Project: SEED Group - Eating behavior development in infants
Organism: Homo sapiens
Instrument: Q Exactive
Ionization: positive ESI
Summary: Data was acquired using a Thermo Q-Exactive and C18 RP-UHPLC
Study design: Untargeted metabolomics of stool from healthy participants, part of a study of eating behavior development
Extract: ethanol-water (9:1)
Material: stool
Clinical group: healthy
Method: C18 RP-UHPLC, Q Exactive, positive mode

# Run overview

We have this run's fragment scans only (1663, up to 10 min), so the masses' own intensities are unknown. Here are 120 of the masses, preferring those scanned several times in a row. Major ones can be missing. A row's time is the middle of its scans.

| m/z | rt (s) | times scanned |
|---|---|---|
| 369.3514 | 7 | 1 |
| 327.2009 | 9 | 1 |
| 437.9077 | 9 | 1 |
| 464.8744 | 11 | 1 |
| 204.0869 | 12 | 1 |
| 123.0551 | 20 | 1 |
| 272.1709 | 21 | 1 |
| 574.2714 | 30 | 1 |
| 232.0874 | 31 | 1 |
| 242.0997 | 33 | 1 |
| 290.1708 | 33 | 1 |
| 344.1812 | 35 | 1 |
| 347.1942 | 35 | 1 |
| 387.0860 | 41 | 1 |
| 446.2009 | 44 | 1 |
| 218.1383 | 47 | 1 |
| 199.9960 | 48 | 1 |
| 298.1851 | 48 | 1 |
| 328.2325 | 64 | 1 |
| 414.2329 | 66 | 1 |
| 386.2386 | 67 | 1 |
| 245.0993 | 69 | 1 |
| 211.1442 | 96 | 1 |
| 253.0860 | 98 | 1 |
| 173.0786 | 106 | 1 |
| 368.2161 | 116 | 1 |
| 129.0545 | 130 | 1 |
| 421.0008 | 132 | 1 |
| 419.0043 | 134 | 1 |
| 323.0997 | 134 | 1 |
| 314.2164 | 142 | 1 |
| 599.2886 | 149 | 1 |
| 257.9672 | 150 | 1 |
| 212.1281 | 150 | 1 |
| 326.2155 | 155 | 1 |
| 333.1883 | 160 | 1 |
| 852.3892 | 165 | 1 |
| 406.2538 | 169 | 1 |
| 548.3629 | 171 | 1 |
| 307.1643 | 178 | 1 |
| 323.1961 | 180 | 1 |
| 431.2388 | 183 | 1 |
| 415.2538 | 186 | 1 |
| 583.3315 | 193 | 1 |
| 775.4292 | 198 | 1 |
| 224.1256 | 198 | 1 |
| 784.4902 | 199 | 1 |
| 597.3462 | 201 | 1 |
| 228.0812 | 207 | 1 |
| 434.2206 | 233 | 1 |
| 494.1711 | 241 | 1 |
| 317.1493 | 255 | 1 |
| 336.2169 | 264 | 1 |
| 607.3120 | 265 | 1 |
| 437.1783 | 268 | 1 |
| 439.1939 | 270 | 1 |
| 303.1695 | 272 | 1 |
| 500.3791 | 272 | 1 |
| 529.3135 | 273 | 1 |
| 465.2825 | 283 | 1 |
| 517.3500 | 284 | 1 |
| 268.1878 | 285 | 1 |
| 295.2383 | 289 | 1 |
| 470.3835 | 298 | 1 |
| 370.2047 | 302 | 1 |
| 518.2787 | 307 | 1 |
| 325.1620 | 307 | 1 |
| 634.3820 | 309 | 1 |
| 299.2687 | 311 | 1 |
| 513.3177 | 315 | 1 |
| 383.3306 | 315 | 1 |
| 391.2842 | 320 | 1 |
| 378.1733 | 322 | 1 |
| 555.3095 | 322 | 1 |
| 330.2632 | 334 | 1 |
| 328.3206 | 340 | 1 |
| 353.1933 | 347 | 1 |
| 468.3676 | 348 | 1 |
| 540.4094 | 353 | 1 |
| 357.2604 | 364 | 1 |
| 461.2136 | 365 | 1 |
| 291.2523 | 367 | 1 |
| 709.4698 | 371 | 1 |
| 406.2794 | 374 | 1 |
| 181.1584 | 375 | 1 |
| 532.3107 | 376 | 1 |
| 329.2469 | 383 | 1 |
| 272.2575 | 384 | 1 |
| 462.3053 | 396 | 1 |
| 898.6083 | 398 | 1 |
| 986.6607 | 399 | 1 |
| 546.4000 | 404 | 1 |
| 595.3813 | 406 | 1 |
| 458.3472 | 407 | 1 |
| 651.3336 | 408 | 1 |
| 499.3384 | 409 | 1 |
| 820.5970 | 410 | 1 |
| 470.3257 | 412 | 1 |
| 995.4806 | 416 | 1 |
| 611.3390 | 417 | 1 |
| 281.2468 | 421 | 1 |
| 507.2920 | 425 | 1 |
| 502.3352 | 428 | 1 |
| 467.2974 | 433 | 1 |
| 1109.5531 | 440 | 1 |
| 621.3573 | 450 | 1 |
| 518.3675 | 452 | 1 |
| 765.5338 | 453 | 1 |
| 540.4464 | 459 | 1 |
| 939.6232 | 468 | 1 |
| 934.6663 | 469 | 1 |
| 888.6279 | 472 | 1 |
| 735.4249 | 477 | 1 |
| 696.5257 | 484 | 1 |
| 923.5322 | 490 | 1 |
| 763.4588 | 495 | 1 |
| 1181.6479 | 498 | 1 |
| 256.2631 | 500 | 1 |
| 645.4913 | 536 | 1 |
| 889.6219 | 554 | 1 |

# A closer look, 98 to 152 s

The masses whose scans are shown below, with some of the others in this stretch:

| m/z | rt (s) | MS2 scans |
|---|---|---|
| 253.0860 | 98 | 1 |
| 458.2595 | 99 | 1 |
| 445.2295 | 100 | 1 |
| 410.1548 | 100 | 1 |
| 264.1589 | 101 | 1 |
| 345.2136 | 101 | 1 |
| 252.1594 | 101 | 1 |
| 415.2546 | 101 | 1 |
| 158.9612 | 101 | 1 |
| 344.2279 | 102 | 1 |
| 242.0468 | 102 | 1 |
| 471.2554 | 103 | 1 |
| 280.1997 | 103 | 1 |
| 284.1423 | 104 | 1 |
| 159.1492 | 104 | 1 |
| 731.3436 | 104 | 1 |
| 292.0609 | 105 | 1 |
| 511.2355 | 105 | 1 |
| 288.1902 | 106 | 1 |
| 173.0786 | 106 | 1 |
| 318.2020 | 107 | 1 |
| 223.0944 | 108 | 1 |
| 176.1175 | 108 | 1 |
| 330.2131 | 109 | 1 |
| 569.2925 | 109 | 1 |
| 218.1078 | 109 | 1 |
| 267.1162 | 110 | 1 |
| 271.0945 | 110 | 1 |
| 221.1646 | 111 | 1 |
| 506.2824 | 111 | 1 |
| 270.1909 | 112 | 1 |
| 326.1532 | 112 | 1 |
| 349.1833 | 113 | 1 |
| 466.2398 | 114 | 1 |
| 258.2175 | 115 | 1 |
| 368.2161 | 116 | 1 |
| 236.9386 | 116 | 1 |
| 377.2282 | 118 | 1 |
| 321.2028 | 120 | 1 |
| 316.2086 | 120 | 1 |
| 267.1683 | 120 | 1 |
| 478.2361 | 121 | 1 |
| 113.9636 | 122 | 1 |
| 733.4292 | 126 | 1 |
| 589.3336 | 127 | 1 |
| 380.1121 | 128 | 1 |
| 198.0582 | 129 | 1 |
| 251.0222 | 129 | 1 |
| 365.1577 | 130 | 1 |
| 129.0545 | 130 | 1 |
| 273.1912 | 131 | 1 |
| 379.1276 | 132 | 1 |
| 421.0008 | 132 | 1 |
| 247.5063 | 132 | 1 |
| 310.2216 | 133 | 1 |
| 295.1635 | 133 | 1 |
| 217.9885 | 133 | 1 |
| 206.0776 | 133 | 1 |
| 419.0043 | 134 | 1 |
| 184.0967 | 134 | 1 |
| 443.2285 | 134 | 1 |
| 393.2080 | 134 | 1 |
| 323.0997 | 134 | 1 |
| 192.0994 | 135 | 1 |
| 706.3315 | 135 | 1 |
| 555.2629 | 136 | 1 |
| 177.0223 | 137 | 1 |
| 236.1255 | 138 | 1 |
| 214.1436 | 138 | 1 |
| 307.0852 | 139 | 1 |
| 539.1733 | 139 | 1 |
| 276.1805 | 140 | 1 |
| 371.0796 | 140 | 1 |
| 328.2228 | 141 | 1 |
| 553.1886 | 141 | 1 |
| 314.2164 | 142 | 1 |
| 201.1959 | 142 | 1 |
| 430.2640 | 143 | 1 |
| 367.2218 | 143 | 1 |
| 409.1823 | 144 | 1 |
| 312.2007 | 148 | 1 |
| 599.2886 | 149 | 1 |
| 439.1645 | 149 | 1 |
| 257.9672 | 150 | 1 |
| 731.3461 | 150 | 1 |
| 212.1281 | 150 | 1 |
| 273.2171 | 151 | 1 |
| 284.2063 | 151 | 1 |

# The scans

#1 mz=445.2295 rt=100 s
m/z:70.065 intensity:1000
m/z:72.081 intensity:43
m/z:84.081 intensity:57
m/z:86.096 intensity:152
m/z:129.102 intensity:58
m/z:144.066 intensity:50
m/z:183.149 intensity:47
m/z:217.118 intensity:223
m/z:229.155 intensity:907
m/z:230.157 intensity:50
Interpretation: C19H33N4O8+; most likely C19H32N4O8 as [M+H]+. No structure assigned. (p = 0.93).
Annotated peaks:
m/z 229.155 C11H21N2O3+
m/z 217.118 C9H17N2O4+
m/z 183.149 C10H19N2O+
m/z 144.066 C6H10NO3+
m/z 129.102 C6H13N2O+
m/z 86.096 C5H12N+
m/z 84.081 C5H10N+
m/z 72.081 C4H10N+
m/z 70.065 C4H8N+

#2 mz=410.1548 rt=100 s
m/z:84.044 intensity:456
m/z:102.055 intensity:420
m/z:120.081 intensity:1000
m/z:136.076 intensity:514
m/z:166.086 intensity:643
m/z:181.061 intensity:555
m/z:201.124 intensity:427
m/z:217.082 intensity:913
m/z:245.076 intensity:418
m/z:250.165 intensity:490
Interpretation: Likely Glu-Asp-Phe, NC(CCC(=O)O)C(=O)NC(CC(=O)O)C(=O)NC(Cc1ccccc1)C(=O)O or a close isomer (C18H23N3O8, [M+H]+). (p = 0.70). Likely class: Polypeptides.
Annotated peaks:
m/z 245.076 C9H13N2O6+
m/z 217.082 C8H13N2O5+
m/z 201.124 C9H17N2O3+
m/z 181.061 C8H9N2O3+
m/z 166.086 C9H12NO2+
m/z 136.076 C8H10NO+
m/z 120.081 C8H10N+
m/z 102.055 C4H8NO2+
m/z 84.044 C4H6NO+

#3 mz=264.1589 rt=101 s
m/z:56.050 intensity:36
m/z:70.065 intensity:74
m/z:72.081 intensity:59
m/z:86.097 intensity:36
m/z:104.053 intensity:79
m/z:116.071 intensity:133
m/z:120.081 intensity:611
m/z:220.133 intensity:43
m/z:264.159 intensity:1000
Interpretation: The ion is C15H22NO3+. (p = 0.99).
Annotated peaks:
m/z 264.159 C15H22NO3+ (precursor)
m/z 220.133 C13H18NO2+
m/z 120.081 C8H10N+
m/z 116.071 C5H10NO2+
m/z 86.097 C5H12N+
m/z 72.081 C4H10N+
m/z 70.065 C4H8N+
m/z 56.050 C3H6N+

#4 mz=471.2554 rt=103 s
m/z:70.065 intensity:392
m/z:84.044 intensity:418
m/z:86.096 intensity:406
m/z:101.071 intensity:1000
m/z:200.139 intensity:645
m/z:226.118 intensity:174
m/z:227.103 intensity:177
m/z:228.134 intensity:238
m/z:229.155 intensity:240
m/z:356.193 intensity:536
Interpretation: C20H35N6O7+; most likely C20H34N6O7 as [M+H]+. No structure assigned. (p = 0.99).
Annotated peaks:
m/z 356.193 C15H26N5O5+
m/z 229.155 C11H21N2O3+
m/z 228.134 C10H18N3O3+
m/z 226.118 C10H16N3O3+
m/z 200.139 C9H18N3O2+
m/z 101.071 C4H9N2O+
m/z 86.096 C5H12N+
m/z 84.044 C4H6NO+
m/z 70.065 C4H8N+

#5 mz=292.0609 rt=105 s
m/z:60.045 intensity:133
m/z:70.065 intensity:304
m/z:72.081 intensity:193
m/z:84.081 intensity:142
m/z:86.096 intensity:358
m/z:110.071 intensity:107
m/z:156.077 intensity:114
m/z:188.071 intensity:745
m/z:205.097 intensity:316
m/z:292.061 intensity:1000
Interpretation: Small ions: 156.077 C6H10N3O2+, 110.071 C5H8N3+, 86.096 C5H12N+, 84.081 C5H10N+, 72.081 C4H10N+, 70.065 C4H8N+, 60.045 C2H6NO+. Tentative formulas, best first: C11H16Cl2N3O2+, score 0.25.

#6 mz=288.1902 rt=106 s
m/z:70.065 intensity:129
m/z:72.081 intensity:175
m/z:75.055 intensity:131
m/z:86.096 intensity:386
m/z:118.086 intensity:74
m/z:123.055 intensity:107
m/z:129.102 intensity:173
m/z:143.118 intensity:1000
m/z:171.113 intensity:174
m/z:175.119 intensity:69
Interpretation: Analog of Gly-Ile (CCC(C)C(NC(=O)CN)C(=O)O); mass difference +99.0684, +C5H9NO. (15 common, 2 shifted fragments) That gives C13H25N3O4 ([M+H]+). The link is tentative.
Annotated peaks:
m/z 171.113 C8H15N2O2+
m/z 143.118 C7H15N2O+
m/z 129.102 C6H13N2O+
m/z 118.086 C5H12NO2+
m/z 86.096 C5H12N+
m/z 75.055 C2H7N2O+
m/z 72.081 C4H10N+
m/z 70.065 C4H8N+

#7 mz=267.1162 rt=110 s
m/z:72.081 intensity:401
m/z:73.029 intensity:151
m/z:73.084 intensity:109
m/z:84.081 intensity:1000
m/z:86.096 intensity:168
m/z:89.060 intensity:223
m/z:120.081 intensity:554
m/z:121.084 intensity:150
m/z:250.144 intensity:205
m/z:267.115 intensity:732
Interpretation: The ion is C13H19N2O2S+. Possibly formed in the source. (p = 0.93).
Annotated peaks:
m/z 267.115 C13H19N2O2S+ (precursor)
m/z 120.081 C8H10N+
m/z 86.096 C5H12N+
m/z 84.081 C5H10N+
m/z 73.029 C3H5O2+
m/z 72.081 C4H10N+

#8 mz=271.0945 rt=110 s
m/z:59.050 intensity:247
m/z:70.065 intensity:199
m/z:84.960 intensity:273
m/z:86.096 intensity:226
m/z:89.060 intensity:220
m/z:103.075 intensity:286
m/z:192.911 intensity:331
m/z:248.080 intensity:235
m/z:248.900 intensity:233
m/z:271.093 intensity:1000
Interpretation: Small ions: 103.075 C5H11O2+, 89.060 C4H9O2+, 86.096 C5H12N+, 70.065 C4H8N+, 59.050 C3H7O+.

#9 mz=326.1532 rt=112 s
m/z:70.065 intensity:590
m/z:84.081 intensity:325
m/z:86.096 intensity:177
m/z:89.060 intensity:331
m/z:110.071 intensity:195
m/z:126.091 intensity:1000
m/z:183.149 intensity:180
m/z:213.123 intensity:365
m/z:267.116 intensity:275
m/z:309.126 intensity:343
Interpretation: C15H24N3O3S+; most likely C15H20N2O3S as [M+NH4]+. No structure assigned. (p = 0.87).
Annotated peaks:
m/z 309.126 C15H21N2O3S+
m/z 267.116 C13H19N2O2S+
m/z 213.123 C10H17N2O3+
m/z 183.149 C10H19N2O+
m/z 126.091 C7H12NO+
m/z 110.071 C5H8N3+
m/z 86.096 C5H12N+
m/z 84.081 C5H10N+
m/z 70.065 C4H8N+

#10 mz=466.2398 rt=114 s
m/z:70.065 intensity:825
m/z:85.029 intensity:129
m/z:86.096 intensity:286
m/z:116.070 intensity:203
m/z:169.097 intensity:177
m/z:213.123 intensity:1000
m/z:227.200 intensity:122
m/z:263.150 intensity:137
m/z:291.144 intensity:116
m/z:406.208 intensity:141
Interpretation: Small ions: 116.070 C5H10NO2+, 86.096 C5H12N+, 85.029 C4H5O2+, 70.065 C4H8N+. Tentative formulas, best first: C19H36N3O10+, score 0.10.

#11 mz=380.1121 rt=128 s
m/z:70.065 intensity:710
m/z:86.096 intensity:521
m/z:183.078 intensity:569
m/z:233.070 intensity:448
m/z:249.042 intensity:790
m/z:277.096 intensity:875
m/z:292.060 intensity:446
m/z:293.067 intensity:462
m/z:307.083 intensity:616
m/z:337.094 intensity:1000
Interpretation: Small ions: 86.096 C5H12N+, 70.065 C4H8N+.

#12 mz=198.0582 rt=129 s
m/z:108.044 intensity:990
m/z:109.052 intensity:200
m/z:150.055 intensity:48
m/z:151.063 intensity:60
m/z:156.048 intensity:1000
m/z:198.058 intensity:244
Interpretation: The ion is C9H12NO2S+. (p = 1.00). Likely class: Phenols.
Annotated peaks:
m/z 198.058 C9H12NO2S+ (precursor)
m/z 156.048 C7H10NOS+
m/z 150.055 C8H8NO2+
m/z 109.052 C6H7NO+•
m/z 108.044 C6H6NO+

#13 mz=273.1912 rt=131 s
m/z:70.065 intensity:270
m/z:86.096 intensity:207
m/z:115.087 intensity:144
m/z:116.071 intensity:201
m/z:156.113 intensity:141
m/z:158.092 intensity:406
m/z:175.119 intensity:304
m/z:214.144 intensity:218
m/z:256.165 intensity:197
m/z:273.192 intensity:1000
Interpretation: Level 3: C12H24N4O3 | [M+H]+ | Arg-C6:0 or isomer | CCCCCC(=O)NC(CCCNC(=N)N)C(=O)O.
Annotated peaks:
m/z 273.192 C12H25N4O3+ (precursor)
m/z 256.165 C12H22N3O3+
m/z 214.144 C11H20NO3+
m/z 175.119 C6H15N4O2+
m/z 158.092 C6H12N3O2+
m/z 116.071 C5H10NO2+
m/z 115.087 C5H11N2O+
m/z 70.065 C4H8N+

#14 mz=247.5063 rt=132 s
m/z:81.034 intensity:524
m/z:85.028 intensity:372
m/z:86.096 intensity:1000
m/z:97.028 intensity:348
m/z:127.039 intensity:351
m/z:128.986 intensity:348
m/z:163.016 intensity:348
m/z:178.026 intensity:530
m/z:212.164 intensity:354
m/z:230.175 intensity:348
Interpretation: Not annotated.

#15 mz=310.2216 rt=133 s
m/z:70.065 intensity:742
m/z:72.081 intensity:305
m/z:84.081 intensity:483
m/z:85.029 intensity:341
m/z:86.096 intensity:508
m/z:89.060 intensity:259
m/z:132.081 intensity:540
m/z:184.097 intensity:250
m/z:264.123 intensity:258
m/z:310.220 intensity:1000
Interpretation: Small ions: 89.060 C4H9O2+, 86.096 C5H12N+, 85.029 C4H5O2+, 84.081 C5H10N+, 72.081 C4H10N+, 70.065 C4H8N+. Tentative formulas, best first: C14H32NO6+, score 0.19.

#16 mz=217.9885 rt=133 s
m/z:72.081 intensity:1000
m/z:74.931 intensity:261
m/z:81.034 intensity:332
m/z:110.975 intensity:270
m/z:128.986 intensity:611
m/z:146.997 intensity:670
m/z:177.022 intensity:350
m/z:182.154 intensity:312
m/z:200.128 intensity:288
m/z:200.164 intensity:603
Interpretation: No annotation.

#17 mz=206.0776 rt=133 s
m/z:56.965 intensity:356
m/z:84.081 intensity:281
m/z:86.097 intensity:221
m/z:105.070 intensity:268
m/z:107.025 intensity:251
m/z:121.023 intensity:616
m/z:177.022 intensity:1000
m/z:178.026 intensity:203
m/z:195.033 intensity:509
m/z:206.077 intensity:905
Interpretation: Best ion formula, uncertain: C9H13NNaO3+. Another ion of the same compound would help confirm this. Much of the strong signal is not assigned to this ion.

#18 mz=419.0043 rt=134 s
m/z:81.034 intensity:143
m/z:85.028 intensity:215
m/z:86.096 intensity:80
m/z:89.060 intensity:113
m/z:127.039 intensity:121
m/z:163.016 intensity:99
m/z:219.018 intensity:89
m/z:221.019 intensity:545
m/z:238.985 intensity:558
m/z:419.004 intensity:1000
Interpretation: Small ions: 127.039 C6H7O3+, 89.060 C4H9O2+, 86.096 C5H12N+, 85.028 C4H5O2+, 81.034 C5H5O+.

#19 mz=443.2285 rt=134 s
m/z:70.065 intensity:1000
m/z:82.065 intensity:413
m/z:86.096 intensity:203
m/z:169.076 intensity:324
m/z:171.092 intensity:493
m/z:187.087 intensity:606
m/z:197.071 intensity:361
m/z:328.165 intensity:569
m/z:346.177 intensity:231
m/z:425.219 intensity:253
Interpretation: C23H31N4O5+; most likely C23H30N4O5 as [M+H]+. No structure assigned. (p = 0.95). Likely class: Carboxylic acids and derivatives.
Annotated peaks:
m/z 425.219 C23H29N4O4+
m/z 346.177 C18H24N3O4+
m/z 328.165 C18H22N3O3+
m/z 197.071 C12H9N2O+
m/z 187.087 C11H11N2O+
m/z 171.092 C11H11N2+
m/z 169.076 C11H9N2+
m/z 86.096 C5H12N+
m/z 82.065 C5H8N+
m/z 70.065 C4H8N+

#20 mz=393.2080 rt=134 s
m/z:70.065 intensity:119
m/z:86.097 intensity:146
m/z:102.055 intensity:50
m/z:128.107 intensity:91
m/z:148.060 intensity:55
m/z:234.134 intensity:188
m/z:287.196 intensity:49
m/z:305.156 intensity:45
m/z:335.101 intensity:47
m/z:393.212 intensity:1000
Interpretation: Small ions: 128.107 C7H14NO+, 102.055 C4H8NO2+, 86.097 C5H12N+, 70.065 C4H8N+.

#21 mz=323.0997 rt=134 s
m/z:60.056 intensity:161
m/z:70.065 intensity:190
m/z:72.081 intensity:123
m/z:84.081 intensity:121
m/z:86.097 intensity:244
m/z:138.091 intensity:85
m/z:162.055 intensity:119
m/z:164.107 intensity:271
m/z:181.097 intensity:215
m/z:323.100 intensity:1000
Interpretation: Small ions: 164.107 C10H14NO+, 138.091 C8H12NO+, 86.097 C5H12N+, 84.081 C5H10N+, 72.081 C4H10N+, 70.065 C4H8N+. Tentative formulas, best first: C11H20N2O7P+, score 0.33; C16H16N2NaO4+, score 0.17; C13H15N4O6+, score 0.16.

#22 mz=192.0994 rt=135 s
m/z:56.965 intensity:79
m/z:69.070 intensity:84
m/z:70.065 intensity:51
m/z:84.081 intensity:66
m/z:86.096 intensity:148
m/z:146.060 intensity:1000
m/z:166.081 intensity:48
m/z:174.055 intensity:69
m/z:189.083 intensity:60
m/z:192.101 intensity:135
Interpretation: The ion is C9H15NNaO2+. Another ion of the same compound would help confirm this. Much of the strong signal is not assigned to this ion.

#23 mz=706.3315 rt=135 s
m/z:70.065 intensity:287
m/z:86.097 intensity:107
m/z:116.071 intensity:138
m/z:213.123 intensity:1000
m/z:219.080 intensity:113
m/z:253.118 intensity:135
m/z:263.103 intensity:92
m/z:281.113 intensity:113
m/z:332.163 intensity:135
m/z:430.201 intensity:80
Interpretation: Small ions: 116.071 C5H10NO2+, 86.097 C5H12N+, 70.065 C4H8N+.

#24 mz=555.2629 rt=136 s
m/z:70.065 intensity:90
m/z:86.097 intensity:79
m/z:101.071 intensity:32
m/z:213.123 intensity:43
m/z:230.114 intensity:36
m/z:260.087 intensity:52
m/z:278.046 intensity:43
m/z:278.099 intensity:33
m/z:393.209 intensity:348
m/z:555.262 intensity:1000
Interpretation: Losses from the precursor: C6H10O5 to 393.209. Small ions: 101.071 C4H9N2O+, 86.097 C5H12N+, 70.065 C4H8N+.

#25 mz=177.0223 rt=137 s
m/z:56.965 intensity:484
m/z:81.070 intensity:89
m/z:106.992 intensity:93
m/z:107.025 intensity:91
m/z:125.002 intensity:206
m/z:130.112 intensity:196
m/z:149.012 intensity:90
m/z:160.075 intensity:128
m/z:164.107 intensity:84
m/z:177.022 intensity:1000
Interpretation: Reads as calcium adduct ion (CaC8H9O2+). (p = 0.55)

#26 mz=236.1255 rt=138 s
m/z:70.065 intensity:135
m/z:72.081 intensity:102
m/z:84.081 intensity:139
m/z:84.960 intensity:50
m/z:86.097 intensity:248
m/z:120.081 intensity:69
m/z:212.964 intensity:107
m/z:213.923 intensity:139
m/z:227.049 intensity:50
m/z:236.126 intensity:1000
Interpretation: Best ion formula, uncertain: C11H19NNaO3+. Another ion of the same compound would help confirm this. (p = 0.61).
Annotated peaks:
m/z 236.126 C11H19NNaO3+ (precursor)
m/z 120.081 C8H10N+
m/z 86.097 C5H12N+
m/z 84.081 C5H10N+
m/z 72.081 C4H10N+
m/z 70.065 C4H8N+

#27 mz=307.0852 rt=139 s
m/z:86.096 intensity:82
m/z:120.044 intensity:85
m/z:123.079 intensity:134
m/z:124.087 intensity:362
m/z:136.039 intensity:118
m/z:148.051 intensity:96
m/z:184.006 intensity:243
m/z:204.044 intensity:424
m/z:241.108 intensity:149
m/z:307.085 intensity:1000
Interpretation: [M+H]+ of C13H14N4O3S, probably Cc1cc(C)nc(NS(=O)(=O)c2ccc(NC=O)cc2)n1. (p = 0.71). Likely class: Benzene and substituted derivatives.
Chance of each structure for C13H14N4O3S [M+H]+:
Cc1cc(C)nc(NS(=O)(=O)c2ccc(NC=O)cc2)n1 (71%)
something else (29%)
Annotated peaks:
m/z 307.085 C13H15N4O3S+ (precursor)
m/z 241.108 C13H13N4O+
m/z 204.044 C6H10N3O3S+
m/z 184.006 C7H6NO3S+ (*S(=O)(=O)c1ccc(NC=O)cc1)
m/z 148.051 C7H6N3O+
m/z 136.039 C7H6NO2+
m/z 124.087 C6H10N3+ (*Nc1nc(C)cc(C)n1)
m/z 123.079 C6H9N3+•
m/z 120.044 C7H6NO+ (*c1ccc(NC=O)cc1)

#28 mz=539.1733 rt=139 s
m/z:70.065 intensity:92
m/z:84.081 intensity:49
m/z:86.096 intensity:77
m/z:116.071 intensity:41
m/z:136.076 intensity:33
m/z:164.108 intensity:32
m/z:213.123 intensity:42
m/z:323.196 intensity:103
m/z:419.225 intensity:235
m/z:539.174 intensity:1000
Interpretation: Small ions: 164.108 C10H14NO+, 136.076 C8H10NO+, 116.071 C5H10NO2+, 86.096 C5H12N+, 84.081 C5H10N+, 70.065 C4H8N+.

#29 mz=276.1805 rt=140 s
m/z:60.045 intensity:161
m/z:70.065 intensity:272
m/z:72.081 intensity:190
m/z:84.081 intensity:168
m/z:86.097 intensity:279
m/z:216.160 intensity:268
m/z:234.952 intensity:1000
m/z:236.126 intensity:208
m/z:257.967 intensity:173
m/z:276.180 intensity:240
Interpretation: The ion is C13H26NO5+. A better scan would help confirm this. (p = 0.90).
Annotated peaks:
m/z 276.180 C13H26NO5+ (precursor)
m/z 216.160 C11H22NO3+
m/z 86.097 C5H12N+
m/z 84.081 C5H10N+
m/z 72.081 C4H10N+
m/z 70.065 C4H8N+
m/z 60.045 C2H6NO+

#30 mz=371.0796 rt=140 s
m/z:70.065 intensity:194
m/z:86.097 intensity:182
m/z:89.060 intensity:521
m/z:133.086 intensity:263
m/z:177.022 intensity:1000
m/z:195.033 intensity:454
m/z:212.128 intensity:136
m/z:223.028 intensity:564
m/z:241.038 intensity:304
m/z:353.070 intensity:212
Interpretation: Likely metal adduct ion. A better scan would help confirm this. (p = 0.77)

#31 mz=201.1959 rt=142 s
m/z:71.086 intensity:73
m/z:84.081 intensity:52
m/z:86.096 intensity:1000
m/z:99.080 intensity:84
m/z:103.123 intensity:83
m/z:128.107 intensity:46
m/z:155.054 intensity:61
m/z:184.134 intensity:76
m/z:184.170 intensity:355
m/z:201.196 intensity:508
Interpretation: [M+H]+ of C11H24N2O; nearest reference CCCCCC(=O)NCCCCCN, or a close isomer.
Annotated peaks:
m/z 201.196 C11H25N2O+ (precursor)
m/z 184.170 C11H22NO+
m/z 128.107 C7H14NO+
m/z 103.123 C5H15N2+
m/z 99.080 C6H11O+
m/z 86.096 C5H12N+
m/z 84.081 C5H10N+
m/z 71.086 C5H11+

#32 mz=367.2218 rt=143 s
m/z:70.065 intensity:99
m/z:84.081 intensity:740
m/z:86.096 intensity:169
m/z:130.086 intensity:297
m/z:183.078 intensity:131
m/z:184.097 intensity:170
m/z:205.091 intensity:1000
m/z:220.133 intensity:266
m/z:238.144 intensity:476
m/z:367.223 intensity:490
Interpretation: Small ions: 130.086 C6H12NO2+, 86.096 C5H12N+, 84.081 C5H10N+, 70.065 C4H8N+.

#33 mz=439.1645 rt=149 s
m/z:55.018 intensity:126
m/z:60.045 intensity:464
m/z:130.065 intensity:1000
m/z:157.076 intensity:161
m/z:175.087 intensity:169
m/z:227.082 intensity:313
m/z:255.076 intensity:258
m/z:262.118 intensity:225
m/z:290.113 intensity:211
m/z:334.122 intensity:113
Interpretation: C19H27N4O6S+; most likely C19H26N4O6S as [M+H]+. No structure assigned. (p = 0.92). Likely class: Carboxylic acids and derivatives.
Chance of each structure for C19H26N4O6S [M+H]+:
CSCCC(NC(=O)C(CC1(O)C=Nc2ccccc21)NC(=O)C(N)CO)C(=O)O (in silico) (12%)
something else (88%)
Annotated peaks:
m/z 334.122 C16H20N3O3S+
m/z 290.113 C14H16N3O4+
m/z 262.118 C13H16N3O3+
m/z 175.087 C10H11N2O+
m/z 157.076 C10H9N2+
m/z 130.065 C9H8N+
m/z 60.045 C2H6NO+
m/z 55.018 C3H3O+

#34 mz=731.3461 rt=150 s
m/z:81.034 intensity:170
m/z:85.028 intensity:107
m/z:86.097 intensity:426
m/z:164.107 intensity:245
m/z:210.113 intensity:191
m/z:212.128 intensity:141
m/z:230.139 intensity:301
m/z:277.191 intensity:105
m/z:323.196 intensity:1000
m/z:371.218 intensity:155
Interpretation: Small ions: 164.107 C10H14NO+, 86.097 C5H12N+, 85.028 C4H5O2+, 81.034 C5H5O+.

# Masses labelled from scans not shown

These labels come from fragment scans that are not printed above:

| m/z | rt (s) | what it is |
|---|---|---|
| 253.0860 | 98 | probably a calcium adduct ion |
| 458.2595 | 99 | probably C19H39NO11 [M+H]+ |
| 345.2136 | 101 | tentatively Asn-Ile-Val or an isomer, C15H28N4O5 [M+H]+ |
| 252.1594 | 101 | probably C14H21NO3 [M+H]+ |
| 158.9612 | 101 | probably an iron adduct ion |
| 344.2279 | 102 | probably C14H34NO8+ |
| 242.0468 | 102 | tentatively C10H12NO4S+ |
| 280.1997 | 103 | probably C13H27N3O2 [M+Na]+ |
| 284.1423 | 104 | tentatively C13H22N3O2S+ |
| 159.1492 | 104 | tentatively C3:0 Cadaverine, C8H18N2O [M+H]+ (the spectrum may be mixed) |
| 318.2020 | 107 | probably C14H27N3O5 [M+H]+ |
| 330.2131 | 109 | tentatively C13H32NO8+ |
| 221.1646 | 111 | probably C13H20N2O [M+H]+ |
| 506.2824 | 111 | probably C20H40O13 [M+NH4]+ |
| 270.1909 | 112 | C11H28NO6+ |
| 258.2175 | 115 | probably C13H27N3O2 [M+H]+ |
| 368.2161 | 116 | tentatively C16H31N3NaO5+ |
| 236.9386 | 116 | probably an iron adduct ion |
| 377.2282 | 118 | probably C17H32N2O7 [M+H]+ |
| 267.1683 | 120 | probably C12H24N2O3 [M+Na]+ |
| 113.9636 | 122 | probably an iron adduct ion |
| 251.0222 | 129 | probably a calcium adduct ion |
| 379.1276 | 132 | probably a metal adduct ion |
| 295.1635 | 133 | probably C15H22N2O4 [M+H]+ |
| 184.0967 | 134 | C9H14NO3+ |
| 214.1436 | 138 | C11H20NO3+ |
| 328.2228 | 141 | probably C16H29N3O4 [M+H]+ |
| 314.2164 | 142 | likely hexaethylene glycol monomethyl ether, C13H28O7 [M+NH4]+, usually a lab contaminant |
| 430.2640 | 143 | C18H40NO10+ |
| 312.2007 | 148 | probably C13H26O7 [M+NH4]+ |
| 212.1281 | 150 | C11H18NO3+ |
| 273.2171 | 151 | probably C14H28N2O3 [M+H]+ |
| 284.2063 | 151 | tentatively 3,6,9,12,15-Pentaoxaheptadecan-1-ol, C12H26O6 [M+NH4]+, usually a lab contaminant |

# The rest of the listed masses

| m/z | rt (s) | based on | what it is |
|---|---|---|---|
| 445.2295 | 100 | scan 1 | probably C19H32N4O8 [M+H]+ |
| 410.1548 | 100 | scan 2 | likely Glu-Asp-Phe or an isomer, C18H23N3O8 [M+H]+ |
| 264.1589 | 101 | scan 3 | C15H22NO3+ |
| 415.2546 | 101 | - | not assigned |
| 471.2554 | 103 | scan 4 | probably C20H34N6O7 [M+H]+ |
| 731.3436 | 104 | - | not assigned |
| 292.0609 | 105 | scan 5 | not assigned |
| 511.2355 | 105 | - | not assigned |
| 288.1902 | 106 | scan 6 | probably C13H25N3O4 [M+H]+ |
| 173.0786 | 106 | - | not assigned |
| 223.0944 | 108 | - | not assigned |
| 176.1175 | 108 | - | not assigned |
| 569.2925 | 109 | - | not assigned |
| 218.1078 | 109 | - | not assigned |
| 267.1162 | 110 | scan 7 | probably C13H19N2O2S+ |
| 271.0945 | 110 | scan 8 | not assigned |
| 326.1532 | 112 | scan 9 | probably C15H20N2O3S [M+NH4]+ |
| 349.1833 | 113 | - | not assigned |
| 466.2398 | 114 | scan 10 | not assigned |
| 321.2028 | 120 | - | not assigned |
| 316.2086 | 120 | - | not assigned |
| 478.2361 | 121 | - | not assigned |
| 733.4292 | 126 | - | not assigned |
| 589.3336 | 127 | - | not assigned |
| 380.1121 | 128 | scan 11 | not assigned |
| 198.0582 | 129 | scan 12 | C9H12NO2S+ |
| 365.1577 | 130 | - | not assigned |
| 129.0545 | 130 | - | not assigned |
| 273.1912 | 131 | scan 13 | tentatively Arg-C6:0 or an isomer, C12H24N4O3 [M+H]+ |
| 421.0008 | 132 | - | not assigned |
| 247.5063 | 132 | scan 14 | not assigned |
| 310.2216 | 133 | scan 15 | not assigned |
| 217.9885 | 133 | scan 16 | not assigned |
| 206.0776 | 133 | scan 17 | tentatively C9H13NNaO3+ (the spectrum may be mixed) |
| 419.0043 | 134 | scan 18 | not assigned |
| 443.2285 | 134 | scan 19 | probably C23H30N4O5 [M+H]+ |
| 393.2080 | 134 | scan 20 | not assigned |
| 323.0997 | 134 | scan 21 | not assigned |
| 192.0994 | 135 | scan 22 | probably C9H15NNaO2+ (the spectrum may be mixed) |
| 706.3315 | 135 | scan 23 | not assigned |
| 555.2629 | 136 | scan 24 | not assigned |
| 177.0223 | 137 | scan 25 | probably a calcium adduct ion |
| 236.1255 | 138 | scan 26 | tentatively C11H19NNaO3+ |
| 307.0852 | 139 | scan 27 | likely Cc1cc(C)nc(NS(=O)(=O)c2ccc(NC=O)cc2)n1, C13H14N4O3S [M+H]+ |
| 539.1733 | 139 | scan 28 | not assigned |
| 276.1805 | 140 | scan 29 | probably C13H26NO5+ |
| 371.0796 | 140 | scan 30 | probably a metal adduct ion |
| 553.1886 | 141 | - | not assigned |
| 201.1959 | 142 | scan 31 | tentatively CCCCCC(=O)NCCCCCN or an isomer, C11H24N2O [M+H]+ |
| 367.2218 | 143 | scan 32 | not assigned |
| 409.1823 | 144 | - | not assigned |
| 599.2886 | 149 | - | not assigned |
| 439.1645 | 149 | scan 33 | probably C19H26N4O6S [M+H]+ |
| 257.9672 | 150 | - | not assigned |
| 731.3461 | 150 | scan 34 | not assigned |